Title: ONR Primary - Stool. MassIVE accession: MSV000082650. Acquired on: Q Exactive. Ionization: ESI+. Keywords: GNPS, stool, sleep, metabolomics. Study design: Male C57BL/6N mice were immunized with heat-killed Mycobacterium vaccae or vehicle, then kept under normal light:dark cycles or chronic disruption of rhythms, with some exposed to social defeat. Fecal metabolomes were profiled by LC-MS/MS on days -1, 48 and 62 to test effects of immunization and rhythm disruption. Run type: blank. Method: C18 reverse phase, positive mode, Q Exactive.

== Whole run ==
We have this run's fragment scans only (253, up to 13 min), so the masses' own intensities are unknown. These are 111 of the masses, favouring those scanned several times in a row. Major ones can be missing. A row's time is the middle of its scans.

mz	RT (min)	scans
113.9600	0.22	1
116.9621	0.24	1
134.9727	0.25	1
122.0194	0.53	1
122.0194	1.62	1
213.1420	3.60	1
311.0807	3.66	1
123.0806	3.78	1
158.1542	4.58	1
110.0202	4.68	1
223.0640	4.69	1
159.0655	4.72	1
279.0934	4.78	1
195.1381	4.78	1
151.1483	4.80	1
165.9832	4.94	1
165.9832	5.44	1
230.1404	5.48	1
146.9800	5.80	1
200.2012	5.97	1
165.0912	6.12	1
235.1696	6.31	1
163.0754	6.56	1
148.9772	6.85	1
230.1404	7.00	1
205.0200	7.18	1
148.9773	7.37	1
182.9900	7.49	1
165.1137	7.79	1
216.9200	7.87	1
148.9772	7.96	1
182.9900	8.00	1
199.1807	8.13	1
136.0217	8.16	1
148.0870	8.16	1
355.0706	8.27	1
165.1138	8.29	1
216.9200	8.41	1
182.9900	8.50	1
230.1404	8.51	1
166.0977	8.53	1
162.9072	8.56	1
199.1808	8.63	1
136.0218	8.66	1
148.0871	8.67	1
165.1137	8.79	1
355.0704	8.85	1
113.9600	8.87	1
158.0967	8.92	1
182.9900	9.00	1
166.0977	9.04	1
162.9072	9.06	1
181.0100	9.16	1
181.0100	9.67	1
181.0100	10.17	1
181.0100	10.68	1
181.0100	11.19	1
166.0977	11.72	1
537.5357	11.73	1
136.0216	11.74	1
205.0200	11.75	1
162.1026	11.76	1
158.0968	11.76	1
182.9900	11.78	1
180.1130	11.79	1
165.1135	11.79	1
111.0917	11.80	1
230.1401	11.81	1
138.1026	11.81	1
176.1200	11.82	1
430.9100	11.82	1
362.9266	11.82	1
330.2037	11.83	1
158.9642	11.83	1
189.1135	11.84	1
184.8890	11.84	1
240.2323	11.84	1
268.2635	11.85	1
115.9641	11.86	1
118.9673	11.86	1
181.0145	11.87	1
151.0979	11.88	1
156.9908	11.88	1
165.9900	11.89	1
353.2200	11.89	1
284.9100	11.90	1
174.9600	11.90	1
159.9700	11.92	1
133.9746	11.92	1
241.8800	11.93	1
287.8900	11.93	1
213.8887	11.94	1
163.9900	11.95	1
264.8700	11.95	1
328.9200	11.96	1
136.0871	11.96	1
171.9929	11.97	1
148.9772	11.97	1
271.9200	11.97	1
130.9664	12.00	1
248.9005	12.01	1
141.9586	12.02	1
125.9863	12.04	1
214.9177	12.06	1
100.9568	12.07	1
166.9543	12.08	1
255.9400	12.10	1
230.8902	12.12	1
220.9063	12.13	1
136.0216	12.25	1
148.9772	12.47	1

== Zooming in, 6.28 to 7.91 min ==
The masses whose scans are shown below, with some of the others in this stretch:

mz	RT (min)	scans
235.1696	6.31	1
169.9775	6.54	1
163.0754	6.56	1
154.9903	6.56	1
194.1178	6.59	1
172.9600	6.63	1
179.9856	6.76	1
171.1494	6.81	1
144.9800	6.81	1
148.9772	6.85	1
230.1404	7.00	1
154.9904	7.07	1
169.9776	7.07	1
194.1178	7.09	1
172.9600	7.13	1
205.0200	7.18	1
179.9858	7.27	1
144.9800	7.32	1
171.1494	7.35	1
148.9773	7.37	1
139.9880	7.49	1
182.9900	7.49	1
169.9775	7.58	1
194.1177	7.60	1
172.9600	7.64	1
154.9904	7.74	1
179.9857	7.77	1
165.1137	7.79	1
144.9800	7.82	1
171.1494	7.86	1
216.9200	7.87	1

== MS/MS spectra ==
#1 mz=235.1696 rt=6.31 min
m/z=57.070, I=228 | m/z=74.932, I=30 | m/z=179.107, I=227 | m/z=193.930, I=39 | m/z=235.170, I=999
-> Tentatively 3,5-Ditert-butyl-4-hydroxybenzaldehyde, CC(C)(C)c1cc(C=O)cc(C(C)(C)C)c1O or a related isomer (C15H22O2, [M+H]+). Estimated probability 0.53.
Annotated peaks:
235.170 C15H23O2+ (precursor)
179.107 C11H15O2+
57.070 C4H9+
Possible structures for C15H22O2 [M+H]+ (probability):
3,5-Ditert-butyl-4-hydroxybenzaldehyde, CC(C)(C)c1cc(C=O)cc(C(C)(C)C)c1O 43%
3,5-Di-tert-butylsalicylaldehyde, CC(C)(C)c1cc(C=O)c(O)c(C(C)(C)C)c1 7%
not listed 50%

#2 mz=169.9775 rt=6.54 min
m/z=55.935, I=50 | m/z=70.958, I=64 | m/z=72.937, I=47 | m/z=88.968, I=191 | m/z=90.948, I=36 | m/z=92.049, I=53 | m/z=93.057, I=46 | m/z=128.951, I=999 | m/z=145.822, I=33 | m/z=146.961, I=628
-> Reads as inorganic or metal-containing ion. Estimated probability 0.80.

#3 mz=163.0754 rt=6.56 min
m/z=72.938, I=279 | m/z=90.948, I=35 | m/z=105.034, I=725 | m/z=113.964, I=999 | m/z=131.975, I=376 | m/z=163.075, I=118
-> The ion is C10H11O2+. Much of the strong signal is not assigned to this ion.

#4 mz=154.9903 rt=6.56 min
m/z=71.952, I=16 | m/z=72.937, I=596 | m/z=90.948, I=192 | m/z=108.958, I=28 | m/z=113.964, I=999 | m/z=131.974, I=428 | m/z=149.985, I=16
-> Reads as inorganic or metal-containing ion. Estimated probability 0.80.

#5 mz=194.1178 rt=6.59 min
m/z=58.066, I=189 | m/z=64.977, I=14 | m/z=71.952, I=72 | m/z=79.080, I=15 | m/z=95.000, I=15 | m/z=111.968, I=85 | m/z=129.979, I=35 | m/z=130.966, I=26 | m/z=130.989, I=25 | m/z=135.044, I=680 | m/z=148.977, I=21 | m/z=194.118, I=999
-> The ion is C11H16NO2+. A better scan would help confirm this. Estimated probability 0.97.
Annotated peaks:
194.118 C11H16NO2+ (precursor)
135.044 C8H7O2+
58.066 C3H8N+
Possible structures for C11H16NO2 [M]+ (probability):
(4-carboxyphenyl)methyl-trimethylazanium, C[N+](C)(C)Cc1ccc(C(=O)O)cc1 47%
not listed 53%

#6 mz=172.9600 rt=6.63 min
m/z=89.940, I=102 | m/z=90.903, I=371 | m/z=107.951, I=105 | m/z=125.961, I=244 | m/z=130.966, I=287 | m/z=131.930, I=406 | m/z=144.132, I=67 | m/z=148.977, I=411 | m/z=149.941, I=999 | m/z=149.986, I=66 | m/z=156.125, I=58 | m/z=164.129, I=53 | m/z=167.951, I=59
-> Reads as inorganic or metal-containing ion. Estimated probability 0.80.

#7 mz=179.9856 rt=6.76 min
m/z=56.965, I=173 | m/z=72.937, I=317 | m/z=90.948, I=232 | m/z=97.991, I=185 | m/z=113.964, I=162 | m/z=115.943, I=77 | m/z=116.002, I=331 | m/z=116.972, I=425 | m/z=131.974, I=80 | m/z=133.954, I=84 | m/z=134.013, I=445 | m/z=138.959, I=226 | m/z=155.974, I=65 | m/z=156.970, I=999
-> Reads as iron adduct ion (FeC5H6N3O+). Estimated probability 0.94.

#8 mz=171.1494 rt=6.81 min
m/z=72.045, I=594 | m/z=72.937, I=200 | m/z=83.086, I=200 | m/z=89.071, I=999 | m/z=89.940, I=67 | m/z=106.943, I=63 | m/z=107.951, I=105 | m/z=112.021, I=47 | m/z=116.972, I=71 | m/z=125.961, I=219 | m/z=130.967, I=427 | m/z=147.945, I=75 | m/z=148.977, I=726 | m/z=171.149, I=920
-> Tentatively 3-Cyclohexyl-1,1-dimethylurea, CN(C)C(=O)NC1CCCCC1 or a related isomer (C9H18N2O, [M+H]+). Estimated probability 0.64.
Annotated peaks:
171.149 C9H19N2O+ (precursor)
89.071 C3H9N2O+
83.086 C6H11+
72.045 C3H6NO+
Possible structures for C9H18N2O [M+H]+ (probability):
3-Cyclohexyl-1,1-dimethylurea, CN(C)C(=O)NC1CCCCC1 47%
not listed 53%

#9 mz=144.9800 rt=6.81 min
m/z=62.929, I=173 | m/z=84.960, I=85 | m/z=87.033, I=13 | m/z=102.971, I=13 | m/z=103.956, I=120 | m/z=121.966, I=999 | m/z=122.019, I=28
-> Reads as inorganic or metal-containing ion. Estimated probability 0.80.

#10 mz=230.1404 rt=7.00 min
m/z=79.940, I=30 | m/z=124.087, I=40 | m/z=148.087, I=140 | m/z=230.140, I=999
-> Ion C12H16N5+, likely [M+H]+ of C12H15N5; structure open. A better scan would help confirm this. Estimated probability 0.87.
Annotated peaks:
230.140 C12H16N5+ (precursor)
148.087 C8H10N3+
124.087 C6H10N3+
Possible structures for C12H15N5 [M+H]+ (probability):
Cc1cc(Nc2cc(C)nc(C)n2)nc(C)n1 40%
not listed 60%

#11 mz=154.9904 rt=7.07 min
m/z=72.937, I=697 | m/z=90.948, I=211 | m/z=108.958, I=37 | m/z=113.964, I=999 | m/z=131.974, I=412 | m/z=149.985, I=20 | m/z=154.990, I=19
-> Reads as inorganic or metal-containing ion. Estimated probability 0.80.

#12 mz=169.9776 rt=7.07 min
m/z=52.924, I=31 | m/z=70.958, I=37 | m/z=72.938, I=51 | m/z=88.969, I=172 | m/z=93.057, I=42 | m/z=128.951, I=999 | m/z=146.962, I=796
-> Reads as inorganic or metal-containing ion. Estimated probability 0.80.

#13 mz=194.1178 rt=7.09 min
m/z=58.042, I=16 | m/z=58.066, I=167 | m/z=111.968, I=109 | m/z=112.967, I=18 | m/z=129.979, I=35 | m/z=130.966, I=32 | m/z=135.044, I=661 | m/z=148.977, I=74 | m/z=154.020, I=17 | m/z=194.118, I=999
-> [M]+ of C11H16NO2; best candidate, uncertain: (4-carboxyphenyl)methyl-trimethylazanium, C[N+](C)(C)Cc1ccc(C(=O)O)cc1. Estimated probability 0.57.
Annotated peaks:
194.118 C11H16NO2+ (precursor)
135.044 C8H7O2+
58.066 C3H8N+
Possible structures for C11H16NO2 [M]+ (probability):
(4-carboxyphenyl)methyl-trimethylazanium, C[N+](C)(C)Cc1ccc(C(=O)O)cc1 57%
(3-carboxyphenyl)methyl-trimethylazanium, C[N+](C)(C)Cc1cccc(C(=O)O)c1 6%
not listed 37%

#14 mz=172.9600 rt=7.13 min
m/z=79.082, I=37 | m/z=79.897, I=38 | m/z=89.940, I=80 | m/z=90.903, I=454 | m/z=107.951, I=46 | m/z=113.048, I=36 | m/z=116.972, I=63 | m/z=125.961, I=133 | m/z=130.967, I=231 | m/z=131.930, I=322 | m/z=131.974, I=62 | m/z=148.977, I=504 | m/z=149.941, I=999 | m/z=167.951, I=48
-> Reads as inorganic or metal-containing ion. Estimated probability 0.80.

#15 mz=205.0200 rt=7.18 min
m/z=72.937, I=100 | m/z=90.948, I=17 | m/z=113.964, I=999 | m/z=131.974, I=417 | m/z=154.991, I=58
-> Reads as inorganic or metal-containing ion. Estimated probability 0.80.

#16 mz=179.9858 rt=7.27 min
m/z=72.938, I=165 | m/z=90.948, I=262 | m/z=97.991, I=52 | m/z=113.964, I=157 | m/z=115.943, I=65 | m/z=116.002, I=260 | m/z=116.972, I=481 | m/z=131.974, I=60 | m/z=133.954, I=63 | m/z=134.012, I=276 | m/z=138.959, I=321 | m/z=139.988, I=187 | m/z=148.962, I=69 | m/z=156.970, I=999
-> Reads as iron adduct ion (FeC5H6N3O+). Estimated probability 0.94.

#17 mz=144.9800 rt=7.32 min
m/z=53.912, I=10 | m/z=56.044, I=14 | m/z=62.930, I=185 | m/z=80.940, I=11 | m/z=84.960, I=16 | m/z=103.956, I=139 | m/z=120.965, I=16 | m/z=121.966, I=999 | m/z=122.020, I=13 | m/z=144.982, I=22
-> Reads as inorganic or metal-containing ion. Estimated probability 0.80.

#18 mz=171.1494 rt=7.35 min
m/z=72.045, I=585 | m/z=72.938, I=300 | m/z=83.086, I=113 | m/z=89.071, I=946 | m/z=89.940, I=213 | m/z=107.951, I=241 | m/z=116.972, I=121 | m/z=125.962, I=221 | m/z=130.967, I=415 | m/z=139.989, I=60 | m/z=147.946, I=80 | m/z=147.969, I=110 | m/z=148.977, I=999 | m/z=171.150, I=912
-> Best ion formula, uncertain: C9H19N2O+. Much of the strong signal is not assigned to this ion.

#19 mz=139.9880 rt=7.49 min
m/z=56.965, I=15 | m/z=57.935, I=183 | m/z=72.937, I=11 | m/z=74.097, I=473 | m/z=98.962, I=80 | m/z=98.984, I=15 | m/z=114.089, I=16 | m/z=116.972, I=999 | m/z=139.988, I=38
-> Reads as inorganic or metal-containing ion. A better scan would help confirm this. Estimated probability 0.76.

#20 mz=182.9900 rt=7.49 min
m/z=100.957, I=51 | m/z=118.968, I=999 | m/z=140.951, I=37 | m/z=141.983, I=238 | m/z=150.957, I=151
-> Reads as inorganic or metal-containing ion. Estimated probability 0.80.

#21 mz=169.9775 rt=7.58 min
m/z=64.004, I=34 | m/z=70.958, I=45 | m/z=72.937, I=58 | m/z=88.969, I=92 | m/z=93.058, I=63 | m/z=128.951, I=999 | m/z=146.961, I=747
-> Reads as inorganic or metal-containing ion. Estimated probability 0.80.

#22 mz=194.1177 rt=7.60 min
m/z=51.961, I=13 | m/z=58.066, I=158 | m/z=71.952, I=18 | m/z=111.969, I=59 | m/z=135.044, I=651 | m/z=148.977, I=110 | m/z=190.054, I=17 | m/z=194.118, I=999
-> [M]+ of C11H16NO2; best candidate, uncertain: (4-carboxyphenyl)methyl-trimethylazanium, C[N+](C)(C)Cc1ccc(C(=O)O)cc1. Estimated probability 0.57.
Annotated peaks:
194.118 C11H16NO2+ (precursor)
135.044 C8H7O2+
58.066 C3H8N+
Possible structures for C11H16NO2 [M]+ (probability):
(4-carboxyphenyl)methyl-trimethylazanium, C[N+](C)(C)Cc1ccc(C(=O)O)cc1 57%
(3-carboxyphenyl)methyl-trimethylazanium, C[N+](C)(C)Cc1cccc(C(=O)O)c1 6%
not listed 37%

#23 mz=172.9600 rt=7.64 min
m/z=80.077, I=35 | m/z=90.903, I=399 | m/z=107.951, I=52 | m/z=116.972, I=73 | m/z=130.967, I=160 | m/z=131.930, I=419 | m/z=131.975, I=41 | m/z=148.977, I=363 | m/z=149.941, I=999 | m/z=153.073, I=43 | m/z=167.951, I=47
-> Reads as inorganic or metal-containing ion. Estimated probability 0.80.

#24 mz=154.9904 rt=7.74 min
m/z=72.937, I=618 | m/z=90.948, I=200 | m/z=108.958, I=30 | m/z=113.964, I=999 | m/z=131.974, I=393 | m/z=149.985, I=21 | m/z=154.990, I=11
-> Reads as inorganic or metal-containing ion. Estimated probability 0.80.

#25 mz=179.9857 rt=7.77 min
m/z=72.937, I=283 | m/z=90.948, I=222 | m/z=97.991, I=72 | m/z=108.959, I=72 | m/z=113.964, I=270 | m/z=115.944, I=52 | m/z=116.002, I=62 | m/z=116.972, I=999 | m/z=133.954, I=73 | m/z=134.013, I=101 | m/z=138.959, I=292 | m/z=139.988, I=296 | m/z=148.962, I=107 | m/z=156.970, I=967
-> Reads as iron adduct ion (FeC5H6N3O+). Estimated probability 0.97.

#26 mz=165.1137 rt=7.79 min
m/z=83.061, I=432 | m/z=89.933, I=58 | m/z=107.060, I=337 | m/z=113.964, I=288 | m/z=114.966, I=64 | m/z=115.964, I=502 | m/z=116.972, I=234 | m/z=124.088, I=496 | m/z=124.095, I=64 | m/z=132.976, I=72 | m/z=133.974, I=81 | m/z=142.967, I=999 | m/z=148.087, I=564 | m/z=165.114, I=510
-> Best ion formula, uncertain: C8H13N4+.

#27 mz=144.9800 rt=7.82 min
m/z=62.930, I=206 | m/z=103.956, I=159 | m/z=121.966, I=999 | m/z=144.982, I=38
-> Reads as inorganic or metal-containing ion. A better scan would help confirm this. Estimated probability 0.78.

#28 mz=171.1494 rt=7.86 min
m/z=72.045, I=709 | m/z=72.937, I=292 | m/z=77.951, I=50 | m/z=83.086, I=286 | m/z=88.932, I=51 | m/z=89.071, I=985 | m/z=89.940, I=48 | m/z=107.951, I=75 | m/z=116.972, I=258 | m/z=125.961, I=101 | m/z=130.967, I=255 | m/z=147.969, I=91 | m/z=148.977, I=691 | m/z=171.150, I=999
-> [M+H]+ of C9H18N2O; best candidate, uncertain: 3-Cyclohexyl-1,1-dimethylurea, CN(C)C(=O)NC1CCCCC1. Estimated probability 0.58.
Annotated peaks:
171.150 C9H19N2O+ (precursor)
89.071 C3H9N2O+
83.086 C6H11+
72.045 C3H6NO+
Possible structures for C9H18N2O [M+H]+ (probability):
3-Cyclohexyl-1,1-dimethylurea, CN(C)C(=O)NC1CCCCC1 58%
not listed 42%

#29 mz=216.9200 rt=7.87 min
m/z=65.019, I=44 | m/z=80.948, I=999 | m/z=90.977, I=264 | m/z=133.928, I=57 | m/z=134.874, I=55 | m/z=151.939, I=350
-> Reads as inorganic or metal-containing ion. Estimated probability 0.80.

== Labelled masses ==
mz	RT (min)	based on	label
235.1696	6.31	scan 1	tentatively 3,5-Ditert-butyl-4-hydroxybenzaldehyde or an isomer, C15H22O2 [M+H]+, usually a lab contaminant
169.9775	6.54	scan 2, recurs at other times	probably an inorganic or metal-containing ion (perhaps background, or a peak's tail)
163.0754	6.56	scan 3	probably C10H11O2+ (the spectrum may be mixed)
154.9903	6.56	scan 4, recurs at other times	probably an inorganic or metal-containing ion (perhaps background, or a peak's tail)
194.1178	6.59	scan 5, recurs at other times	probably C11H16NO2+ (perhaps background, or a peak's tail)
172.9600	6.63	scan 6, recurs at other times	probably an inorganic or metal-containing ion (perhaps background, or a peak's tail)
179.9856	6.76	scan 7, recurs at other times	probably an iron adduct ion (perhaps background, or a peak's tail)
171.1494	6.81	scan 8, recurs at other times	tentatively 3-Cyclohexyl-1,1-dimethylurea or an isomer, C9H18N2O [M+H]+ (perhaps background, or a peak's tail)
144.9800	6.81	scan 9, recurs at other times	probably an inorganic or metal-containing ion (perhaps background, or a peak's tail)
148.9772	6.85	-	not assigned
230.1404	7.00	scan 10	probably C12H15N5 [M+H]+
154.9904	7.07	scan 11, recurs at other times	probably an inorganic or metal-containing ion (perhaps background, or a peak's tail)
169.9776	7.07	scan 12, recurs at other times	probably an inorganic or metal-containing ion (perhaps background, or a peak's tail)
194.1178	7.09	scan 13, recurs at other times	tentatively (4-carboxyphenyl)methyl-trimethylazanium, C11H16NO2 [M]+, usually a lab contaminant (perhaps background, or a peak's tail)
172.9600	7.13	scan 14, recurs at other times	probably an inorganic or metal-containing ion (perhaps background, or a peak's tail)
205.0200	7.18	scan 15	probably an inorganic or metal-containing ion
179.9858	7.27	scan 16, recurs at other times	probably an iron adduct ion (perhaps background, or a peak's tail)
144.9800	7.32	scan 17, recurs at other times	probably an inorganic or metal-containing ion (perhaps background, or a peak's tail)
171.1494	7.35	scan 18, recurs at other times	tentatively C9H19N2O+ (the spectrum may be mixed) (perhaps background, or a peak's tail)
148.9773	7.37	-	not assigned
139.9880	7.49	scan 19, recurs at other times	probably an inorganic or metal-containing ion (perhaps background, or a peak's tail)
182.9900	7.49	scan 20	probably an inorganic or metal-containing ion
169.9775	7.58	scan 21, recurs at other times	probably an inorganic or metal-containing ion (perhaps background, or a peak's tail)
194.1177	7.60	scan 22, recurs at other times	tentatively (4-carboxyphenyl)methyl-trimethylazanium, C11H16NO2 [M]+, usually a lab contaminant (perhaps background, or a peak's tail)
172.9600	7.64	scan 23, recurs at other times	probably an inorganic or metal-containing ion (perhaps background, or a peak's tail)
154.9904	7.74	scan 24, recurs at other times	probably an inorganic or metal-containing ion (perhaps background, or a peak's tail)
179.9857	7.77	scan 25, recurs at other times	probably an iron adduct ion (perhaps background, or a peak's tail)
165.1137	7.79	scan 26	tentatively C8H13N4+
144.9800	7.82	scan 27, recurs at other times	probably an inorganic or metal-containing ion (perhaps background, or a peak's tail)
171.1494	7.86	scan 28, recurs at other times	tentatively 3-Cyclohexyl-1,1-dimethylurea, C9H18N2O [M+H]+ (perhaps background, or a peak's tail)
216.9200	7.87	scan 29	probably an inorganic or metal-containing ion